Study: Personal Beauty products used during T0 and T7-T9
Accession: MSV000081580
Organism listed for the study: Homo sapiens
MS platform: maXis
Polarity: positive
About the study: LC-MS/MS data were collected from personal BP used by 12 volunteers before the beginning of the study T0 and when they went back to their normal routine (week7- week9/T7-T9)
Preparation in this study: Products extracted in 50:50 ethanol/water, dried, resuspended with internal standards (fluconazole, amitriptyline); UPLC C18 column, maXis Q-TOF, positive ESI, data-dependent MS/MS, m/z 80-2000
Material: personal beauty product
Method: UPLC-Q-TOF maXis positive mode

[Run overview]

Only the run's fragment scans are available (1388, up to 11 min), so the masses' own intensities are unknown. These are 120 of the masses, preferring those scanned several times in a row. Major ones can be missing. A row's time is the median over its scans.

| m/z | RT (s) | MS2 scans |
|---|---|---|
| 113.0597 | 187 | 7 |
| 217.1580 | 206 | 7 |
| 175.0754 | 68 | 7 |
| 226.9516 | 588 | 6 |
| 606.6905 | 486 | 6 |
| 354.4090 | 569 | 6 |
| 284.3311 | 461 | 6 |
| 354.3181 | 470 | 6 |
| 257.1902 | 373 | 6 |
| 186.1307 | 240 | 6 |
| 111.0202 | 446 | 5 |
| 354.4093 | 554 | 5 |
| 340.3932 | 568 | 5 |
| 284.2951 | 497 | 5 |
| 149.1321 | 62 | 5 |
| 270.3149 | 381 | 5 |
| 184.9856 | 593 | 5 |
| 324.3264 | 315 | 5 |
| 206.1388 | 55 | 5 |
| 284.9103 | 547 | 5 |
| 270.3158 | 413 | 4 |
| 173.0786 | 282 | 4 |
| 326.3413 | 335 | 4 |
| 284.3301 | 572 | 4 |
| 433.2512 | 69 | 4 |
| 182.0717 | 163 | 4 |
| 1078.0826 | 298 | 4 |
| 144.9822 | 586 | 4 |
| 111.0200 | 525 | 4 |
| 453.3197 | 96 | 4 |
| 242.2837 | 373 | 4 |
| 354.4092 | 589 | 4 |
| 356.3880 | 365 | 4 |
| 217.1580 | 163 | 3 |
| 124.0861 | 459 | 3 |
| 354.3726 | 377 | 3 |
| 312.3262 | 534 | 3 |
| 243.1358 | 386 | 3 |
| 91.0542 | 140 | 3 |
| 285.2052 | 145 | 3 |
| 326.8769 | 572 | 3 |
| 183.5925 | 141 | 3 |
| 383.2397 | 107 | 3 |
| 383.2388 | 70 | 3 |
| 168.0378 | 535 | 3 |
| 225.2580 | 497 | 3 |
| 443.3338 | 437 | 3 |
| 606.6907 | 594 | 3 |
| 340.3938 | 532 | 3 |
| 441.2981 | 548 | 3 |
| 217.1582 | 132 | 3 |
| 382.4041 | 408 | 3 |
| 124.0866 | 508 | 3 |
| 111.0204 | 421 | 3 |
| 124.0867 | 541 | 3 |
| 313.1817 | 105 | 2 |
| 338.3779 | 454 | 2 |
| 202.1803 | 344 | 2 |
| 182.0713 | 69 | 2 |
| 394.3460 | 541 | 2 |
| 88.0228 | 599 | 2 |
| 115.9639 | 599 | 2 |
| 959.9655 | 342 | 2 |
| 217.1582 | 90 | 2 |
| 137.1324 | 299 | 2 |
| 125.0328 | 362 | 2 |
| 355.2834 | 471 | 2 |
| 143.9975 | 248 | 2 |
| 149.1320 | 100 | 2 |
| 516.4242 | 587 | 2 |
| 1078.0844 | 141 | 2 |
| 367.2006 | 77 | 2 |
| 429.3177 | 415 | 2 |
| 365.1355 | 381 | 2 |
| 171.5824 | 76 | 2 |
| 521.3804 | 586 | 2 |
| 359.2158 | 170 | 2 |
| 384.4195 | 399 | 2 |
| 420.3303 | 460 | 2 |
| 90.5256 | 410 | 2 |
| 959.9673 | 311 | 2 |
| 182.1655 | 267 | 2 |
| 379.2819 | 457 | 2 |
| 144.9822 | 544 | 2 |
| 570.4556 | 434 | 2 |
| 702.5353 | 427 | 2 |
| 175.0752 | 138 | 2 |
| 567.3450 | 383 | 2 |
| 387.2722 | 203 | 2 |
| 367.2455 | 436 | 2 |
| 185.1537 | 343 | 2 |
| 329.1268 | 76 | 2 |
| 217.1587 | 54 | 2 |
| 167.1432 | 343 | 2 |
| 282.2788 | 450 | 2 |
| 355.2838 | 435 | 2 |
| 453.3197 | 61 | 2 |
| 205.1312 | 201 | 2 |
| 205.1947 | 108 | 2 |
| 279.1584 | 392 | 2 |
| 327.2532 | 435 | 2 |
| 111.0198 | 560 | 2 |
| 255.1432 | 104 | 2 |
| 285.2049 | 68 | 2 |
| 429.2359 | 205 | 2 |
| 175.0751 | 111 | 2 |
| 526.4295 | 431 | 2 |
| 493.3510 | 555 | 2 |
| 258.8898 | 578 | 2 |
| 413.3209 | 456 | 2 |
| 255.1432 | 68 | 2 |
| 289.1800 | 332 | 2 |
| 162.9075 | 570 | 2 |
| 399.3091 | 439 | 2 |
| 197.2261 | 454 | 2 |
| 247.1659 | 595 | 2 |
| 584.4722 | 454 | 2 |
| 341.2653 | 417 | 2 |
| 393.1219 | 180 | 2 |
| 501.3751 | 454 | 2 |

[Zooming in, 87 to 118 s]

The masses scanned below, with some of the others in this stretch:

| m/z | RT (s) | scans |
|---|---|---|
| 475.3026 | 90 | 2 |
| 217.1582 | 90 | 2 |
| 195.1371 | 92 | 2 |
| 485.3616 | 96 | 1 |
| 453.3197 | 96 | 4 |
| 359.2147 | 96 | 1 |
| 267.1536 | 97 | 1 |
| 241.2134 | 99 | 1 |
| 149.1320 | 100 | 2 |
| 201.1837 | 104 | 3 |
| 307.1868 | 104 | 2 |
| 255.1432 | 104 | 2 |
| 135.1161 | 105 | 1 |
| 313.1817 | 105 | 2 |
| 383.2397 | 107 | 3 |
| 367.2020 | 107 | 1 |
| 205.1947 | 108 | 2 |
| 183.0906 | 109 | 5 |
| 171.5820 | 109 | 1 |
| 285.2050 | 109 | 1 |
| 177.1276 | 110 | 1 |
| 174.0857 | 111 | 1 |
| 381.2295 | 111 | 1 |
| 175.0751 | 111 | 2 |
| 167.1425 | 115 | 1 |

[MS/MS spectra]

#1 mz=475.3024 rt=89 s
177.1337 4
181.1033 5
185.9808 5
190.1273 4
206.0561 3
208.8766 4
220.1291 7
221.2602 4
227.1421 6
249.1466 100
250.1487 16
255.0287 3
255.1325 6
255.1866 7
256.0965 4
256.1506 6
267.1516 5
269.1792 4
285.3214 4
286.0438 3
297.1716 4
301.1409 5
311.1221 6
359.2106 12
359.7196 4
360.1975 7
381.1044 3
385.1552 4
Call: Tentatively Methyl dihydrojasmonate, CCCCCC1C(=O)CCC1CC(=O)OC (C13H22O3, [2M+Na]+). Another ion of the same compound would help confirm this. (p = 0.68).
Peaks:
- 297.1716 = C16H25O5+
- 301.1409 = C16H22NaO4+

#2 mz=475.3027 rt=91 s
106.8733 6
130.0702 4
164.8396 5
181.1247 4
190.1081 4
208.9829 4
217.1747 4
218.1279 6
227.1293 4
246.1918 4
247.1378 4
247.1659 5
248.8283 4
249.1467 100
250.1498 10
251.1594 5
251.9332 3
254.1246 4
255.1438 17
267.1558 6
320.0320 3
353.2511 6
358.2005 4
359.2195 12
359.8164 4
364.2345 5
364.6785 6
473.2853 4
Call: Tentatively Methyl dihydrojasmonate, CCCCCC1C(=O)CCC1CC(=O)OC (C13H22O3, [2M+Na]+). Another ion of the same compound would help confirm this. (p = 0.68).
Peaks:
- 227.1293 = C12H19O4+
- 247.1659 = C14H24NaO2+
- 251.1594 = C13H24NaO3+
- 267.1558 = C13H24NaO4+
- 359.2195 = C20H32NaO4+

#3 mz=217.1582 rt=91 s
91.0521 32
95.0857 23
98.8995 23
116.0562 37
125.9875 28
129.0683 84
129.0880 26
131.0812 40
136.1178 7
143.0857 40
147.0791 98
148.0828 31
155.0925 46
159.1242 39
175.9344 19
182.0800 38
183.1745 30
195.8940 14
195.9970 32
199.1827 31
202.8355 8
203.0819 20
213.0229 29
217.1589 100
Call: Best ion formula, uncertain: C15H21O+. Some main peaks are unassigned, so the spectrum may be mixed.

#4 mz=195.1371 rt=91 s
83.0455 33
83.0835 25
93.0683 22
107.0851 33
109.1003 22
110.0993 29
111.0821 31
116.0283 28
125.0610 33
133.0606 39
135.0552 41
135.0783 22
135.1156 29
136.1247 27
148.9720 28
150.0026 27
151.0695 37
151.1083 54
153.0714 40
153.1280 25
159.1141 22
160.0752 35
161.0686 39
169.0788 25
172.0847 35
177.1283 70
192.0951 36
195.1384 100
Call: Best ion formula, uncertain: C12H19O2+. Some main peaks are unassigned, so the spectrum may be mixed.

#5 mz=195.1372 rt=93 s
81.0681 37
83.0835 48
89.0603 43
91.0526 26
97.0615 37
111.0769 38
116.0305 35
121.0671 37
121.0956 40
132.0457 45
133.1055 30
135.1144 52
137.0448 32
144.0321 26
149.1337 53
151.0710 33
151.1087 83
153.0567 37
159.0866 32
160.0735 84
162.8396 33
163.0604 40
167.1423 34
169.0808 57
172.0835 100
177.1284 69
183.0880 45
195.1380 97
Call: Best ion formula, uncertain: C12H19O2+. Some main peaks are unassigned, so the spectrum may be mixed.

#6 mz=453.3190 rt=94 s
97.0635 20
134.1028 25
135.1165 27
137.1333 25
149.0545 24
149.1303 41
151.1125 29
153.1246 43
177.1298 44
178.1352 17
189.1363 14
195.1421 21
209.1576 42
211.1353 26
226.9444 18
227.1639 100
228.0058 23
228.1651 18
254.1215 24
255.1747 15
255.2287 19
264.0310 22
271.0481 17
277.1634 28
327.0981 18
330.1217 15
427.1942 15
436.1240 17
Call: Possibly a dimer of the ion at 227.1639. Small ions: 151.1125 C10H15O+, 137.1333 C10H17+, 135.1165 C10H15+. Formula: undetermined. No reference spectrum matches.

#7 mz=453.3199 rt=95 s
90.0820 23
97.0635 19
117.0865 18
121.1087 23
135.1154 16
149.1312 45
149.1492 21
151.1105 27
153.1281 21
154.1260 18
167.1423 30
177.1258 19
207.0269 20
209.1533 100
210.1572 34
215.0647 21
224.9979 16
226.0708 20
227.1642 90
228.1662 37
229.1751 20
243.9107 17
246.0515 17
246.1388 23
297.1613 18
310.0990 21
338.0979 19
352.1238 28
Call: Best ion formula, uncertain: C26H45O6+. Some main peaks are unassigned, so the spectrum may be mixed.

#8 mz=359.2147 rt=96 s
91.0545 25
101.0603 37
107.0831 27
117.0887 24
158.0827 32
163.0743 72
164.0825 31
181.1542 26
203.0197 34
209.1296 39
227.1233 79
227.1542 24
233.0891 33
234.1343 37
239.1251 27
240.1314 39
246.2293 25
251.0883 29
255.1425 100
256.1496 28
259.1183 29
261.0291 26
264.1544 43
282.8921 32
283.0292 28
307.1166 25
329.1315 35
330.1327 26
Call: Small ions: 91.0545 C7H7+. Possible markers: 91.0545 (benzyl or tropylium). Formula: undetermined. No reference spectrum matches.

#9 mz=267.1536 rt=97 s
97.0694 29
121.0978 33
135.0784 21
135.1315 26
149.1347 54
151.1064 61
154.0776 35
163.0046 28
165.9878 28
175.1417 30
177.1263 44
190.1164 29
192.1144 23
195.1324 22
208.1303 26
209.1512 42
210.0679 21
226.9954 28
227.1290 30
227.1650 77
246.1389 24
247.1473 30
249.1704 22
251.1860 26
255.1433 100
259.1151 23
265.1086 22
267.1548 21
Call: Neutral losses: HF to 247.1473. Small ions: 151.1064 C5H15N2O3+. Formula: undetermined. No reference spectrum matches.

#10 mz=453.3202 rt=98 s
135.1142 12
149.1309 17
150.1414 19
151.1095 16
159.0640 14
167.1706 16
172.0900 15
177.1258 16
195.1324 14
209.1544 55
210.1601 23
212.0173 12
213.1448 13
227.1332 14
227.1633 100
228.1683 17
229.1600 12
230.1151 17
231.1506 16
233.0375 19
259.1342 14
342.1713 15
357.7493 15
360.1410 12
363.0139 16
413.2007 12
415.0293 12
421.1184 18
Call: Best ion formula, uncertain: C26H45O6+. Some main peaks are unassigned, so the spectrum may be mixed.

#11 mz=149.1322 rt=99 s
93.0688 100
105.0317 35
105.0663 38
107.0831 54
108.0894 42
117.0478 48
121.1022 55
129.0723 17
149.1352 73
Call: Neutral losses: C4H8 to 93.0688. Small ions: 121.1022 C9H13+. Formula: undetermined. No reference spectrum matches.

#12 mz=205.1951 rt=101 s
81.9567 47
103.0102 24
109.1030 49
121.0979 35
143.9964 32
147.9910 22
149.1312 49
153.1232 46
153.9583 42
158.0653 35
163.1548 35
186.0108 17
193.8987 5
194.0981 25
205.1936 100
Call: Best ion formula, uncertain: C15H25+. Some main peaks are unassigned, so the spectrum may be mixed.

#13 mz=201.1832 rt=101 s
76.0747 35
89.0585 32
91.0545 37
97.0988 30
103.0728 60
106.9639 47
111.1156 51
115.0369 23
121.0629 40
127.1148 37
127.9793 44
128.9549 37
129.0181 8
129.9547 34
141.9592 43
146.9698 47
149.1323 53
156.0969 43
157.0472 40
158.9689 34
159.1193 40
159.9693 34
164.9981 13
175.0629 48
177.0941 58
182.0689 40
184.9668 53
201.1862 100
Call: Small ions: 111.1156 C8H15+, 89.0585 C4H9O2+. Possible markers: 89.0585 (polyethylene glycol unit). Formula: undetermined. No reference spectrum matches.

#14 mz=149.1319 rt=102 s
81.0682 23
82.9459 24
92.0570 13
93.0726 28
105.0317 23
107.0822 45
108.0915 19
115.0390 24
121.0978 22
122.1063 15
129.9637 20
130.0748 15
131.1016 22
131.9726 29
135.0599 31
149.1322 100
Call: The ion is C11H17+. A better scan would help confirm this. Some main peaks are unassigned, so the spectrum may be mixed.

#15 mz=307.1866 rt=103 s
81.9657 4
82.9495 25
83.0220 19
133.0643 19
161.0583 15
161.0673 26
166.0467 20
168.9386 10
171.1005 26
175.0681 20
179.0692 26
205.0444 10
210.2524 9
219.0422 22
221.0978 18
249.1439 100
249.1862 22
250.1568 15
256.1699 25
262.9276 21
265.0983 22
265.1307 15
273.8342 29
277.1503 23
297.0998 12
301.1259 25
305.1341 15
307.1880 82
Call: Tentative formulas, best first: C13H27N2O6+ 0.11. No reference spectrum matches.

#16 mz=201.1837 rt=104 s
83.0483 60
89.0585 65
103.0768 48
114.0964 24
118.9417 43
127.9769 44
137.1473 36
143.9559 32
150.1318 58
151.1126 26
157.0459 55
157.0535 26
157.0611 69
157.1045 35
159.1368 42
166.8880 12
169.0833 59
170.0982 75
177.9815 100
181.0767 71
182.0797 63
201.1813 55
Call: Neutral losses: C3H6 to 159.1368. Small ions: 89.0585 C4H9O2+. Possible markers: 89.0585 (polyethylene glycol unit). Formula: undetermined. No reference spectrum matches.

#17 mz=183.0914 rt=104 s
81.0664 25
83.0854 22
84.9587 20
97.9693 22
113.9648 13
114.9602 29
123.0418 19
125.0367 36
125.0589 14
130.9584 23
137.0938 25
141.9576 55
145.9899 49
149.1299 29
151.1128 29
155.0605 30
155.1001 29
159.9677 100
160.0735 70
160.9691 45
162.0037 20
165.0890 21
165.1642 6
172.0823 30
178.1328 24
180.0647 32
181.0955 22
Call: Neutral losses: C2H4 to 155.0605. Small ions: 83.0854 C6H11+. Formula: undetermined. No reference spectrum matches.

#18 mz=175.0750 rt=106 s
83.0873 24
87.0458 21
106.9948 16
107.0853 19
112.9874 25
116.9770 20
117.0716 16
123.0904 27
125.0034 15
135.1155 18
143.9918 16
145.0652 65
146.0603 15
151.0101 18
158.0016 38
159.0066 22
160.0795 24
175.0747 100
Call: Neutral losses: CH2O to 145.0652. Formula: undetermined. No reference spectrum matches.

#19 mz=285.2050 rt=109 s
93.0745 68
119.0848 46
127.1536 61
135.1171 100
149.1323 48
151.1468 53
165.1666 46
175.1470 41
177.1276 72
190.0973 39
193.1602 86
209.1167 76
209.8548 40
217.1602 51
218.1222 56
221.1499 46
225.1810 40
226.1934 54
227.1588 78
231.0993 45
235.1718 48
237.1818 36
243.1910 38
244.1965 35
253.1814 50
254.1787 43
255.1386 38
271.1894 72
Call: Best ion formula, uncertain: C16H29O4+. Some main peaks are unassigned, so the spectrum may be mixed.

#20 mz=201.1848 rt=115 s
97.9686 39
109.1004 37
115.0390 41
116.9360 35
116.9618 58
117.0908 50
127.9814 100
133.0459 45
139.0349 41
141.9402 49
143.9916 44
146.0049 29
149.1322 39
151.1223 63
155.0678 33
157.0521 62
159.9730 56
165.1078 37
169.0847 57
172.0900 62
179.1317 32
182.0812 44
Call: Best ion formula, uncertain: C12H25O2+. A better scan would help confirm this. Some main peaks are unassigned, so the spectrum may be mixed.

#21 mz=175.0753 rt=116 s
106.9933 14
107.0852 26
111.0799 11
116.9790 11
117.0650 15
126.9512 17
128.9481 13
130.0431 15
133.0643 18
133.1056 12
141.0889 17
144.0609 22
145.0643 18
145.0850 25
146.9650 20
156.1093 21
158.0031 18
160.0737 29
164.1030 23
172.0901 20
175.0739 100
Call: Best ion formula, uncertain: C11H11O2+. This spectrum alone may not be enough to confirm it. Some main peaks are unassigned, so the spectrum may be mixed.

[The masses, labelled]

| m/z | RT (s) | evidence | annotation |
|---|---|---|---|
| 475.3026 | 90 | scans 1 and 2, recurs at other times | tentatively Methyl dihydrojasmonate, C13H22O3 [2M+Na]+ (perhaps background, or a peak's tail) |
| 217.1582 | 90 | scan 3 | tentatively C15H21O+ (the spectrum may be mixed) |
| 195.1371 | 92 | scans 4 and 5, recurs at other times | tentatively C12H19O2+ (the spectrum may be mixed) (perhaps background, or a peak's tail) |
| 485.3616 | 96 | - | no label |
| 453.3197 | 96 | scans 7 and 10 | tentatively C26H45O6+ (the spectrum may be mixed) |
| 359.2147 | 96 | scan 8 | no label |
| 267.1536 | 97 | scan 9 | no label |
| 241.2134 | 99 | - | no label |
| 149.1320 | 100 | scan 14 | probably C11H17+ (the spectrum may be mixed) |
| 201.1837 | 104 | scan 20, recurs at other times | tentatively C12H25O2+ (the spectrum may be mixed) (perhaps background, or a peak's tail) |
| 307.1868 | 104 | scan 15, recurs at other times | no label (perhaps background, or a peak's tail) |
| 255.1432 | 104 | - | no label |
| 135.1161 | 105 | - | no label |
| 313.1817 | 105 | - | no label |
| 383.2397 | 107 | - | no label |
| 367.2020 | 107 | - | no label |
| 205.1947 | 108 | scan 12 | tentatively C15H25+ (the spectrum may be mixed) |
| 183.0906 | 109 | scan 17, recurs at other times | no label (perhaps background, or a peak's tail) |
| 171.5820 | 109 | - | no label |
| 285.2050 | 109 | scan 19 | tentatively C16H29O4+ (the spectrum may be mixed) |
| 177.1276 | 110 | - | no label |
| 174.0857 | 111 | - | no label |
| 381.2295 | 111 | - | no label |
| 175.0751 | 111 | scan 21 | tentatively C11H11O2+ (the spectrum may be mixed) |
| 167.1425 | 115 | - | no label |